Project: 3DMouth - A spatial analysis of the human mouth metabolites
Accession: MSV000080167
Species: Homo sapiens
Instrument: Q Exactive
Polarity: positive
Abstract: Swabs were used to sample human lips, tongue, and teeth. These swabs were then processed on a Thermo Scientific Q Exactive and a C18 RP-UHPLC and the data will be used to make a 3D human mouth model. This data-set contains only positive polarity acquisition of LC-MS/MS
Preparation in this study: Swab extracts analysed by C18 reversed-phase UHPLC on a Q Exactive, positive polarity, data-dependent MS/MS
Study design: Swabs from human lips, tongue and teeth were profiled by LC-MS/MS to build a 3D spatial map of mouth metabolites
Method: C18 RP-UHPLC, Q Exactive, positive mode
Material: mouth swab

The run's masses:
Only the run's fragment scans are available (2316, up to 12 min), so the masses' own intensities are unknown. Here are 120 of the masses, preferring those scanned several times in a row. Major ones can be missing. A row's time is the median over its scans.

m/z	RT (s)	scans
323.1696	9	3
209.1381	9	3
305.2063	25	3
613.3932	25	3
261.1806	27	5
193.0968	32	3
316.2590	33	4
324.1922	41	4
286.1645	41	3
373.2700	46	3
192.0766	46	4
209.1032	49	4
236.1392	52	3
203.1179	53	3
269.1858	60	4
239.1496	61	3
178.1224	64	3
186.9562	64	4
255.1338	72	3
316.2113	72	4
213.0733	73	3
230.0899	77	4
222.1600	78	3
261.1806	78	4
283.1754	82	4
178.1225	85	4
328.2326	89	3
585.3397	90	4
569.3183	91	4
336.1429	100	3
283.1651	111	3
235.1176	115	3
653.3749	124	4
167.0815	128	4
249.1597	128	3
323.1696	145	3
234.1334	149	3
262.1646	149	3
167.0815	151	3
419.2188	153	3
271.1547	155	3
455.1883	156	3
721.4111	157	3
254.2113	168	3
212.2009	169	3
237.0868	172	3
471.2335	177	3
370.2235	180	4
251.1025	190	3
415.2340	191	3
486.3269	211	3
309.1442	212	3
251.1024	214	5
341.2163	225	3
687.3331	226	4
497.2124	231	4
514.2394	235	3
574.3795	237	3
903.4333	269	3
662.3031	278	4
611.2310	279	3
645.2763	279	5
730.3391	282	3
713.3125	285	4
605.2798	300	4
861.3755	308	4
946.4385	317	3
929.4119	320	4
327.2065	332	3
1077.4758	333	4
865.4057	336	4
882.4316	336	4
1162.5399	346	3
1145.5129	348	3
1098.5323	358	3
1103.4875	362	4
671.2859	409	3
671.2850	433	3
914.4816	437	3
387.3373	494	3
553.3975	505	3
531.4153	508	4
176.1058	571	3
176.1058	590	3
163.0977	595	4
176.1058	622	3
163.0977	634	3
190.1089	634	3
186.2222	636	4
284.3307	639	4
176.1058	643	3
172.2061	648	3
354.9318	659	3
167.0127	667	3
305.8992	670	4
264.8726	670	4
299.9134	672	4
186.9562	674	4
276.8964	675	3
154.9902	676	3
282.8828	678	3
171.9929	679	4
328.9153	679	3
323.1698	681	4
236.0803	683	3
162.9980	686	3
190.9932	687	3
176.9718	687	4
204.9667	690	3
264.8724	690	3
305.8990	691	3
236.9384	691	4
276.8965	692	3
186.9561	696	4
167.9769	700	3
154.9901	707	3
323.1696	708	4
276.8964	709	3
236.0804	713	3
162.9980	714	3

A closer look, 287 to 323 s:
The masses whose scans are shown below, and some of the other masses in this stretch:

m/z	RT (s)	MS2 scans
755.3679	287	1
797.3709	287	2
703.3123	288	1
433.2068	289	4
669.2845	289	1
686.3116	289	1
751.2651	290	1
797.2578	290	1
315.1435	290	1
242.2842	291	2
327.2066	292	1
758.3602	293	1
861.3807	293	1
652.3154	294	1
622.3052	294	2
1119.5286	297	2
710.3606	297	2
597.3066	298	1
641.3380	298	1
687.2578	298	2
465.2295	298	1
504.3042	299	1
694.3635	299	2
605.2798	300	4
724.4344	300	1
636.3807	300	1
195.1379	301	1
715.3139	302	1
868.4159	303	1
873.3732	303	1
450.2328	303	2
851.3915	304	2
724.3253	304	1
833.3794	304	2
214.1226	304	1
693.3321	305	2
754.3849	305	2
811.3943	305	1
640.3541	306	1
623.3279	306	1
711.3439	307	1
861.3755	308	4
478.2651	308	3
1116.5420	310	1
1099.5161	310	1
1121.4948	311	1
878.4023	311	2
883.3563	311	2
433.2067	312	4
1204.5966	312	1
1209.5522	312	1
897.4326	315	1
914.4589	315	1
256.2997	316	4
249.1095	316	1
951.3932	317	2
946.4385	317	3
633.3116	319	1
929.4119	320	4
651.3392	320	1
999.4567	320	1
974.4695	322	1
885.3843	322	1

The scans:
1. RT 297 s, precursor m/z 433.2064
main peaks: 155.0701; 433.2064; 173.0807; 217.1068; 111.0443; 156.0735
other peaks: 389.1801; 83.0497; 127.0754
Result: Tentatively 1,4,7,14,17,20-hexaoxacyclohexacosane-8,13,21,26-tetrone, O=C1CCCCC(=O)OCCOCCOC(=O)CCCCC(=O)OCCOCCO1 (C20H32O10, [M+H]+).
Structure candidates for C20H32O10 [M+H]+, most likely first:
- 1,4,7,14,17,20-hexaoxacyclohexacosane-8,13,21,26-tetrone, O=C1CCCCC(=O)OCCOCCOC(=O)CCCCC(=O)OCCOCCO1, p=0.67
- something else, p=0.33
Peak formulas, by exact mass:
- 83.0497: C5H7O+
- 111.0443: C6H7O2+
- 127.0754: C7H11O2+
- 173.0807: C8H13O4+
- 217.1068: C10H17O5+
- 389.1801: C18H29O9+ (loss of C2H4O)
- 433.2064: C20H33O10+ precursor

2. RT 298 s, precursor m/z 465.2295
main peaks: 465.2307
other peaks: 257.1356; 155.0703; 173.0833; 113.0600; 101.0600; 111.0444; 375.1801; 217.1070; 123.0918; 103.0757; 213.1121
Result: C21H37O11+; most likely C21H36O11 as [M+H]+. No structure assigned. A better scan would help confirm this.
Peak formulas, by exact mass:
- 101.0600: C5H9O2+
- 103.0757: C5H11O2+
- 111.0444: C6H7O2+
- 113.0600: C6H9O2+
- 213.1121: C11H17O4+
- 217.1070: C10H17O5+
- 375.1801: C21H27O6+
- 465.2307: C21H37O11+ precursor

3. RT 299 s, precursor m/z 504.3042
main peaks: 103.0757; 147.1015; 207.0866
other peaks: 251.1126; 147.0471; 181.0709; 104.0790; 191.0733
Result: Best ion formula, uncertain: C27H42N3O6+. The call may need more than this one scan.
Peak formulas, by exact mass:
- 103.0757: C5H11O2+
- 147.1015: C7H15O3+
- 181.0709: C6H13O6+
- 207.0866: C8H15O6+

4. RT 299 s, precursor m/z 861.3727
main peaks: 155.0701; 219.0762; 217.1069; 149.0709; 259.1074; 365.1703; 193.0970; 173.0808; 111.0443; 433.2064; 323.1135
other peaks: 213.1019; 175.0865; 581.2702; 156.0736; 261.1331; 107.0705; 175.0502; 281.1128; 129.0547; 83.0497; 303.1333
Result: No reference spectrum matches. No confident formula. Low-mass fragments fit 107.0705 C4H11O3+.

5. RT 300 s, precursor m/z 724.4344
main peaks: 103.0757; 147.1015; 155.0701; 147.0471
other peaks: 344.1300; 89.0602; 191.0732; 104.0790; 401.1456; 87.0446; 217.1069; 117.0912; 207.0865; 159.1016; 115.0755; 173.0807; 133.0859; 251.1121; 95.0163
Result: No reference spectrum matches. No confident formula. Low-mass fragments fit 89.0602 C4H9O2+, 87.0446 C4H7O2+.

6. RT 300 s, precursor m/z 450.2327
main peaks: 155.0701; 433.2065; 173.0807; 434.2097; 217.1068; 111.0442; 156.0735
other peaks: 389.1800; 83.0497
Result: [M+NH4]+ of C20H32O10, probably 1,4,7,14,17,20-hexaoxacyclohexacosane-8,13,21,26-tetrone, O=C1CCCCC(=O)OCCOCCOC(=O)CCCCC(=O)OCCOCCO1.
Structure candidates for C20H32O10 [M+NH4]+, most likely first:
- 1,4,7,14,17,20-hexaoxacyclohexacosane-8,13,21,26-tetrone, O=C1CCCCC(=O)OCCOCCOC(=O)CCCCC(=O)OCCOCCO1, p=0.74
- something else, p=0.26
Peak formulas, by exact mass:
- 83.0497: C5H7O+
- 111.0442: C6H7O2+
- 173.0807: C8H13O4+
- 217.1068: C10H17O5+
- 389.1800: C18H29O9+ (loss of C2H7NO)
- 433.2065: C20H33O10+ (loss of NH3)

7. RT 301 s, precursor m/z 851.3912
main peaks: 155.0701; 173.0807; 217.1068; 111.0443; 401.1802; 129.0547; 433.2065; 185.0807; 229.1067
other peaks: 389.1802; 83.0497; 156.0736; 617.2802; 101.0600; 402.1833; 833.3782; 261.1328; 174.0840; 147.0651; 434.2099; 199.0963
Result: Best ion formula, uncertain: C39H63O20+.
Peak formulas, by exact mass:
- 83.0497: C5H7O+
- 101.0600: C5H9O2+
- 111.0443: C6H7O2+
- 129.0547: C6H9O3+
- 147.0651: C6H11O4+
- 173.0807: C8H13O4+
- 185.0807: C9H13O4+
- 199.0963: C10H15O4+
- 217.1068: C10H17O5+
- 229.1067: C11H17O5+
- 261.1328: C12H21O6+
- 389.1802: C18H29O9+
- 401.1802: C19H29O9+
- 433.2065: C20H33O10+
- 617.2802: C29H45O14+
- 833.3782: C39H61O19+ (loss of H2O)

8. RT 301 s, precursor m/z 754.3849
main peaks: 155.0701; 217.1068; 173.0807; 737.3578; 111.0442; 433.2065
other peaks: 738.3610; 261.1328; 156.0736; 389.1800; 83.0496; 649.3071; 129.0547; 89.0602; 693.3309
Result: C34H60NO17+; most likely C34H56O17 as [M+NH4]+. No structure assigned.
Peak formulas, by exact mass:
- 83.0496: C5H7O+
- 89.0602: C4H9O2+
- 111.0442: C6H7O2+
- 129.0547: C6H9O3+
- 173.0807: C8H13O4+
- 217.1068: C10H17O5+
- 261.1328: C12H21O6+
- 389.1800: C18H29O9+
- 433.2065: C20H33O10+
- 649.3071: C30H49O15+
- 693.3309: C32H53O16+ (loss of C2H7NO)
- 737.3578: C34H57O17+ (loss of NH3)

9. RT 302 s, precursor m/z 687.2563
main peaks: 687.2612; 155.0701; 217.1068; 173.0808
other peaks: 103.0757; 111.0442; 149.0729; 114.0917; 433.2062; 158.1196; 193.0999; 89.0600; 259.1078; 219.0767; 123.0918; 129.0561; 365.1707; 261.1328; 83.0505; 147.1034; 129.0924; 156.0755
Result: Best ion formula, uncertain: C30H48KO15+. Another ion of the same compound would help confirm this.
Peak formulas, by exact mass:
- 83.0505: C5H7O+
- 89.0600: C4H9O2+
- 103.0757: C5H11O2+
- 111.0442: C6H7O2+
- 129.0561: C6H9O3+
- 129.0924: C7H13O2+
- 147.1034: C7H15O3+
- 149.0729: C8H14K+
- 173.0808: C8H13O4+
- 217.1068: C10H17O5+
- 219.0767: C11H16KO2+
- 259.1078: C14H20KO2+
- 261.1328: C12H21O6+
- 433.2062: C20H33O10+
- 687.2612: C30H48KO15+ precursor

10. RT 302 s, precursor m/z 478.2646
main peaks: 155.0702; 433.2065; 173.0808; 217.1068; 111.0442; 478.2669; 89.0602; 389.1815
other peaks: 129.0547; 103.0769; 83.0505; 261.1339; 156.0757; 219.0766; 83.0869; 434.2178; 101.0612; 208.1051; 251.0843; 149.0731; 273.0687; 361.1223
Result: C22H40NO10+; most likely C22H36O10 as [M+NH4]+. No structure assigned. A better scan would help confirm this.
Peak formulas, by exact mass:
- 83.0505: C5H7O+
- 83.0869: C6H11+
- 89.0602: C4H9O2+
- 101.0612: C5H9O2+
- 103.0769: C5H11O2+
- 111.0442: C6H7O2+
- 129.0547: C6H9O3+
- 173.0808: C8H13O4+
- 217.1068: C10H17O5+
- 251.0843: C20H11+
- 261.1339: C12H21O6+
- 389.1815: C18H29O9+ (loss of C4H11NO)
- 433.2065: C20H33O10+ (loss of C2H7N)
- 478.2669: C22H40NO10+ precursor

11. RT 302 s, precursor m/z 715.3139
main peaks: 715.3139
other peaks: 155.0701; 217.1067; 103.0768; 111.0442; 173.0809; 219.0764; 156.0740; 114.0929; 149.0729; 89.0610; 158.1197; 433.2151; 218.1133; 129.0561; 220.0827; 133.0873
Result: C32H52NaO16+; most likely C32H52O16 as [M+Na]+. No structure assigned. Likely class: Carboxylic acids and derivatives. Another ion of the same compound would help confirm this.
Peak formulas, by exact mass:
- 89.0610: C4H9O2+
- 103.0768: C5H11O2+
- 111.0442: C6H7O2+
- 129.0561: C6H9O3+
- 133.0873: C6H13O3+
- 173.0809: C8H13O4+
- 715.3139: C32H52NaO16+ precursor

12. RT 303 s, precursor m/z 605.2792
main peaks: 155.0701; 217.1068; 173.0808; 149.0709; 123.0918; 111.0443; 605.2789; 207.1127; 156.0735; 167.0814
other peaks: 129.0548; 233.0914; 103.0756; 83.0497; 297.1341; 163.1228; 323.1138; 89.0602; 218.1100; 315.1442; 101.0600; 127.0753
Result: Best ion formula, uncertain: C28H45O14+. A better scan would help confirm this.
Peak formulas, by exact mass:
- 83.0497: C5H7O+
- 89.0602: C4H9O2+
- 101.0600: C5H9O2+
- 103.0756: C5H11O2+
- 111.0443: C6H7O2+
- 127.0753: C7H11O2+
- 129.0548: C6H9O3+
- 173.0808: C8H13O4+
- 217.1068: C10H17O5+
- 297.1341: C15H21O6+
- 315.1442: C15H23O7+
- 323.1138: C16H19O7+
- 605.2789: C28H45O14+ precursor

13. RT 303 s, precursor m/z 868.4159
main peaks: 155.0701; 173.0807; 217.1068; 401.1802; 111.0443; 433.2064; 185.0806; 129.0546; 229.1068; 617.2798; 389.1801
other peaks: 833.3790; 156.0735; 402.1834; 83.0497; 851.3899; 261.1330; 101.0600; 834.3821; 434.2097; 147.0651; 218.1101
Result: Best ion formula, uncertain: C39H66NO20+.
Peak formulas, by exact mass:
- 83.0497: C5H7O+
- 101.0600: C5H9O2+
- 111.0443: C6H7O2+
- 129.0546: C6H9O3+
- 147.0651: C6H11O4+
- 173.0807: C8H13O4+
- 185.0806: C9H13O4+
- 217.1068: C10H17O5+
- 229.1068: C11H17O5+
- 261.1330: C12H21O6+
- 389.1801: C18H29O9+
- 401.1802: C19H29O9+
- 617.2798: C29H45O14+
- 833.3790: C39H61O19+ (loss of H2O + NH3)
- 834.3821: C38H60NO19+
- 851.3899: C39H63O20+ (loss of NH3)

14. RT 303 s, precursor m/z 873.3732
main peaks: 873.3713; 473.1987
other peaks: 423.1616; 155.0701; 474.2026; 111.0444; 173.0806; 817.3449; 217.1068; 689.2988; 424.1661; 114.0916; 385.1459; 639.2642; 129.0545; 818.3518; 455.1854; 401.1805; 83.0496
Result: Best ion formula, uncertain: C39H62NaO20+. Another ion of the same compound would help confirm this.
Peak formulas, by exact mass:
- 83.0496: C5H7O+
- 111.0444: C6H7O2+
- 129.0545: C6H9O3+
- 873.3713: C39H62NaO20+ precursor

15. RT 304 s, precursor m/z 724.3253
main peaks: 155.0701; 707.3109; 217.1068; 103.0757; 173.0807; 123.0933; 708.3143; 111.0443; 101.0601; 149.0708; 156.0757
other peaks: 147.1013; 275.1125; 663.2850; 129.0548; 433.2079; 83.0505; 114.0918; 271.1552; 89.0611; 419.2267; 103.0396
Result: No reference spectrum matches. No confident formula. Low-mass fragments fit 123.0933 C7H11N2+, 89.0611 C4H9O2+, 83.0505 C5H7O+.

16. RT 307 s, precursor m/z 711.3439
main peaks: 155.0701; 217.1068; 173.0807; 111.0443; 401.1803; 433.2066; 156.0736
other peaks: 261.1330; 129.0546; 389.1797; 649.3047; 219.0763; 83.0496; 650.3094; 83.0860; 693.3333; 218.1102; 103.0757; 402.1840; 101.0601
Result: Best ion formula, uncertain: C32H55O17+.
Peak formulas, by exact mass:
- 83.0496: C5H7O+
- 83.0860: C6H11+
- 101.0601: C5H9O2+
- 103.0757: C5H11O2+
- 111.0443: C6H7O2+
- 129.0546: C6H9O3+
- 173.0807: C8H13O4+
- 217.1068: C10H17O5+
- 261.1330: C12H21O6+
- 401.1803: C19H29O9+
- 433.2066: C20H33O10+
- 649.3047: C30H49O15+ (loss of C2H6O2)
- 693.3333: C32H53O16+ (loss of H2O)

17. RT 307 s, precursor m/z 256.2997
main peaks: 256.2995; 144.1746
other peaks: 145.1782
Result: Ion formula C17H38N+; adduct and structure open.
Peak formulas, by exact mass:
- 144.1746: C9H22N+
- 256.2995: C17H38N+ precursor

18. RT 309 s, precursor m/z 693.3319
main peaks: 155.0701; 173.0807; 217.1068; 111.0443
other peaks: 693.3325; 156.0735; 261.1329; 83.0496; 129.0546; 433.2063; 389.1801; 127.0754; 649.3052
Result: Elutes with scan 11, and together they fit one molecule, C32H52O16, as [M+Na]+ there and [M+H]+ here. The ion is then C32H53O16+.
Peak formulas, by exact mass:
- 83.0496: C5H7O+
- 111.0443: C6H7O2+
- 127.0754: C7H11O2+
- 129.0546: C6H9O3+
- 173.0807: C8H13O4+
- 217.1068: C10H17O5+
- 261.1329: C12H21O6+
- 389.1801: C18H29O9+
- 433.2063: C20H33O10+
- 649.3052: C30H49O15+ (loss of C2H4O)
- 693.3325: C32H53O16+ precursor

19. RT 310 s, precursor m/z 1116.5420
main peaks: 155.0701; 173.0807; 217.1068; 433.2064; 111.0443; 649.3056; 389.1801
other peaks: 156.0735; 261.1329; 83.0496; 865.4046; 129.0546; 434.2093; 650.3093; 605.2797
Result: Best ion formula, uncertain: C50H86NO26+.
Peak formulas, by exact mass:
- 83.0496: C5H7O+
- 111.0443: C6H7O2+
- 129.0546: C6H9O3+
- 173.0807: C8H13O4+
- 217.1068: C10H17O5+
- 261.1329: C12H21O6+
- 389.1801: C18H29O9+
- 649.3056: C30H49O15+
- 865.4046: C40H65O20+

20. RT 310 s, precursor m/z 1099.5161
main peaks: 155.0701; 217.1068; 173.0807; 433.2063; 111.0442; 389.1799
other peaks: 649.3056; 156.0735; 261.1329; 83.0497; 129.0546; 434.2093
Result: Best ion formula, uncertain: C50H83O26+.
Peak formulas, by exact mass:
- 83.0497: C5H7O+
- 111.0442: C6H7O2+
- 129.0546: C6H9O3+
- 173.0807: C8H13O4+
- 217.1068: C10H17O5+
- 261.1329: C12H21O6+
- 389.1799: C18H29O9+
- 649.3056: C30H49O15+

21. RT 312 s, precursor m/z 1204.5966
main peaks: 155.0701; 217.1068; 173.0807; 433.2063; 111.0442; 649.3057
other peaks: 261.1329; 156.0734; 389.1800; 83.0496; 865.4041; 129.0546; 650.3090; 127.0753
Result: C54H94NO28+; most likely C54H90O28 as [M+NH4]+. No structure assigned.
Peak formulas, by exact mass:
- 83.0496: C5H7O+
- 111.0442: C6H7O2+
- 127.0753: C7H11O2+
- 129.0546: C6H9O3+
- 173.0807: C8H13O4+
- 217.1068: C10H17O5+
- 261.1329: C12H21O6+
- 389.1800: C18H29O9+
- 865.4041: C40H65O20+

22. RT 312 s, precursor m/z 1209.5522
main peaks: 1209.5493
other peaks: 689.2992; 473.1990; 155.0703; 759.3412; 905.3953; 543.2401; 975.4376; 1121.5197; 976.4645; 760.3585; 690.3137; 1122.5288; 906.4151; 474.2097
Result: Elutes with scan 21, and together they fit one molecule, C54H90O28, as [M+NH4]+ there and [M+Na]+ here. The ion is then C54H90NaO28+.

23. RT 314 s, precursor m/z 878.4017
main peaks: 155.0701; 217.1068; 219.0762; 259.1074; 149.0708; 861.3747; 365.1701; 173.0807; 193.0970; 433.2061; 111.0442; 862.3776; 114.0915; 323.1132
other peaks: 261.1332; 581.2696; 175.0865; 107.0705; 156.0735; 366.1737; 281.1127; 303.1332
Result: Best ion formula, uncertain: C41H60N5O16+.
Peak formulas, by exact mass:
- 107.0705: C4H11O3+
- 111.0442: C6H7O2+
- 114.0915: C6H12NO+
- 149.0708: C8H9N2O+
- 173.0807: C8H13O4+
- 193.0970: C10H13N2O2+
- 219.0762: C11H11N2O3+
- 259.1074: C14H15N2O3+
- 861.3747: C41H57N4O16+ (loss of NH3)
- 862.3776: C40H56N5O16+ (loss of CH4)

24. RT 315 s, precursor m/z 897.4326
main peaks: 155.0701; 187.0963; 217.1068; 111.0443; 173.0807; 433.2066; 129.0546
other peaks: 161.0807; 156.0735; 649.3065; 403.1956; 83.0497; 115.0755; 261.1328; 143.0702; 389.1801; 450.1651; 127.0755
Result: Best ion formula, uncertain: C41H69O21+. Another ion of the same compound would help confirm this.
Peak formulas, by exact mass:
- 83.0497: C5H7O+
- 111.0443: C6H7O2+
- 115.0755: C6H11O2+
- 127.0755: C7H11O2+
- 129.0546: C6H9O3+
- 143.0702: C7H11O3+
- 161.0807: C7H13O4+
- 173.0807: C8H13O4+
- 187.0963: C9H15O4+
- 217.1068: C10H17O5+
- 261.1328: C12H21O6+
- 389.1801: C18H29O9+
- 403.1956: C19H31O9+
- 433.2066: C20H33O10+
- 649.3065: C30H49O15+

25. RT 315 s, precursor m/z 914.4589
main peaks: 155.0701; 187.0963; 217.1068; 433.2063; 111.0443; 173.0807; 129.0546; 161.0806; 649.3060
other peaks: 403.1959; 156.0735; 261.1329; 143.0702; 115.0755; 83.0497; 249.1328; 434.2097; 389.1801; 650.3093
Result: C41H72NO21+; most likely C41H68O21 as [M+NH4]+. No structure assigned.
Peak formulas, by exact mass:
- 83.0497: C5H7O+
- 111.0443: C6H7O2+
- 115.0755: C6H11O2+
- 129.0546: C6H9O3+
- 143.0702: C7H11O3+
- 161.0806: C7H13O4+
- 173.0807: C8H13O4+
- 187.0963: C9H15O4+
- 217.1068: C10H17O5+
- 249.1328: C11H21O6+
- 261.1329: C12H21O6+
- 389.1801: C18H29O9+
- 403.1959: C19H31O9+
- 649.3060: C30H49O15+

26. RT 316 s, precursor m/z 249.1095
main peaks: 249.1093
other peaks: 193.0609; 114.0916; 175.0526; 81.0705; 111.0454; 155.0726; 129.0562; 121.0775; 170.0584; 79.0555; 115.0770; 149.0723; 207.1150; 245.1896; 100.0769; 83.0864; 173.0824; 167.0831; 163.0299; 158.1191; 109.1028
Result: C12H18NaO4+; most likely C12H18O4 as [M+Na]+. No structure assigned.

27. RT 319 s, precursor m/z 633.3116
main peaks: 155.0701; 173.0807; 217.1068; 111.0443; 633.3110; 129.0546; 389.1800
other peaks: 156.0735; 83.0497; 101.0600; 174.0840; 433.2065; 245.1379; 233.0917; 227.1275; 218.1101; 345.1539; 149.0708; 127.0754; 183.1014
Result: Best ion formula, uncertain: C30H49O14+.
Peak formulas, by exact mass:
- 83.0497: C5H7O+
- 101.0600: C5H9O2+
- 111.0443: C6H7O2+
- 127.0754: C7H11O2+
- 129.0546: C6H9O3+
- 173.0807: C8H13O4+
- 183.1014: C10H15O3+
- 217.1068: C10H17O5+
- 227.1275: C12H19O4+
- 245.1379: C12H21O5+
- 345.1539: C16H25O8+
- 389.1800: C18H29O9+
- 433.2065: C20H33O10+
- 633.3110: C30H49O14+ precursor

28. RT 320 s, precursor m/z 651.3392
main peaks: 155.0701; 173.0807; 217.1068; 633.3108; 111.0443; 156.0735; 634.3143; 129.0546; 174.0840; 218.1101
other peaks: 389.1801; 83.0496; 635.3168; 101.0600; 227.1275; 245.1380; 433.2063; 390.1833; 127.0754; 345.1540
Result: Best ion formula, uncertain: C30H52NO14+. The selected precursor is its M+1 isotope peak.

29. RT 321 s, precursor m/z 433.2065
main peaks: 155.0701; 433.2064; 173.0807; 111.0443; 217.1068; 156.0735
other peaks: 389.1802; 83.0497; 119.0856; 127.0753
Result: Tentatively 1,4,7,14,17,20-hexaoxacyclohexacosane-8,13,21,26-tetrone, O=C1CCCCC(=O)OCCOCCOC(=O)CCCCC(=O)OCCOCCO1 (C20H32O10, [M+H]+). Likely class: Carboxylic acids and derivatives.
Structure candidates for C20H32O10 [M+H]+, most likely first:
- 1,4,7,14,17,20-hexaoxacyclohexacosane-8,13,21,26-tetrone, O=C1CCCCC(=O)OCCOCCOC(=O)CCCCC(=O)OCCOCCO1, p=0.67
- something else, p=0.33
Peak formulas, by exact mass:
- 83.0497: C5H7O+
- 111.0443: C6H7O2+
- 119.0856: C9H11+
- 127.0753: C7H11O2+
- 173.0807: C8H13O4+
- 217.1068: C10H17O5+
- 389.1802: C18H29O9+ (loss of C2H4O)
- 433.2064: C20H33O10+ precursor

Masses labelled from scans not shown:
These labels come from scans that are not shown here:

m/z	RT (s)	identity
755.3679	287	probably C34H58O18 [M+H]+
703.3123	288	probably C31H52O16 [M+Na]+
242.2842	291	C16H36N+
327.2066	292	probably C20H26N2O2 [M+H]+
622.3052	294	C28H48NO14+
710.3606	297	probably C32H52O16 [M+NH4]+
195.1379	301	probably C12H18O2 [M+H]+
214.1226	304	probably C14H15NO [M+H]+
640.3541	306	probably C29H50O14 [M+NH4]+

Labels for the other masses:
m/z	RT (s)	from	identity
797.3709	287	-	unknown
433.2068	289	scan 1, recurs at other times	tentatively 1,4,7,14,17,20-hexaoxacyclohexacosane-8,13,21,26-tetrone, C20H32O10 [M+H]+, usually a lab contaminant (perhaps background, or a peak's tail)
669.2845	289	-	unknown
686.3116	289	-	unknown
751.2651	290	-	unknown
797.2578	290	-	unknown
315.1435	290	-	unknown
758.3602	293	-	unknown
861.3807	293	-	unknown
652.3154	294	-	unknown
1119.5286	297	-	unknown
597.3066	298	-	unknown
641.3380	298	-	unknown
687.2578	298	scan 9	tentatively C30H48KO15+
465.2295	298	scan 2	probably C21H36O11 [M+H]+
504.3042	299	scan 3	tentatively C27H42N3O6+
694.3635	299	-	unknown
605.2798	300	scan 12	tentatively C28H45O14+
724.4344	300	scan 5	unknown
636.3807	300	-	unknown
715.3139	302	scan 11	probably C32H52O16 [M+Na]+
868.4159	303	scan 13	tentatively C39H66NO20+
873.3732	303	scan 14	tentatively C39H62NaO20+
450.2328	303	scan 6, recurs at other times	likely 1,4,7,14,17,20-hexaoxacyclohexacosane-8,13,21,26-tetrone, C20H32O10 [M+NH4]+, usually a lab contaminant (perhaps background, or a peak's tail)
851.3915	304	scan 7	tentatively C39H63O20+
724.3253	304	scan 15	unknown
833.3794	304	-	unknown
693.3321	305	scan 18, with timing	probably [M+H]+ of the molecule that gives 715.3139 (C32H52O16)
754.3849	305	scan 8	probably C34H56O17 [M+NH4]+
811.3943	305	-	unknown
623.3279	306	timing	probably [M+H]+ of the molecule that gives 640.3541 (C29H50O14)
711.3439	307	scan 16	tentatively C32H55O17+
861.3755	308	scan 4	unknown
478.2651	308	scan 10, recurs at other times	probably C22H36O10 [M+NH4]+ (perhaps background, or a peak's tail)
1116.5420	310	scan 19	tentatively C50H86NO26+
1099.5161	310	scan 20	tentatively C50H83O26+
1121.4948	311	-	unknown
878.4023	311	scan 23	tentatively C41H60N5O16+
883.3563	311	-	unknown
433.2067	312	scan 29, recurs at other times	tentatively 1,4,7,14,17,20-hexaoxacyclohexacosane-8,13,21,26-tetrone, C20H32O10 [M+H]+, usually a lab contaminant (perhaps background, or a peak's tail)
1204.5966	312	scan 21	probably C54H90O28 [M+NH4]+
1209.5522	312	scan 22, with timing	probably [M+Na]+ of the molecule that gives 1204.5966 (C54H90O28)
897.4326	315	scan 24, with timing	probably [M+H]+ of the molecule that gives 914.4589 (C41H68O21)
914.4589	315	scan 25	probably C41H68O21 [M+NH4]+
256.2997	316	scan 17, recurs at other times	C17H38N+ (perhaps background, or a peak's tail)
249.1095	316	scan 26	probably C12H18O4 [M+Na]+
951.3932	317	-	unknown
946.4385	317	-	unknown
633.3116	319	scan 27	tentatively C30H49O14+
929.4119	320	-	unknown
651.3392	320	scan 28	perhaps an isotope peak of C30H52NO14+
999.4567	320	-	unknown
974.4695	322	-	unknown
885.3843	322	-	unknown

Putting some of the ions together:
- At 302 s, 2 masses probably come from one molecule, C32H52O16: 715.3139 [M+Na]+ and 693.3321 [M+H]+.
- At 306 s, 2 masses probably come from one molecule, C29H50O14: 640.3541 [M+NH4]+ and 623.3279 [M+H]+.
- At 312 s, 2 masses probably come from one molecule, C54H90O28: 1204.5966 [M+NH4]+ and 1209.5522 [M+Na]+.
- At 315 s, 2 masses probably come from one molecule, C41H68O21: 914.4589 [M+NH4]+ and 897.4326 [M+H]+.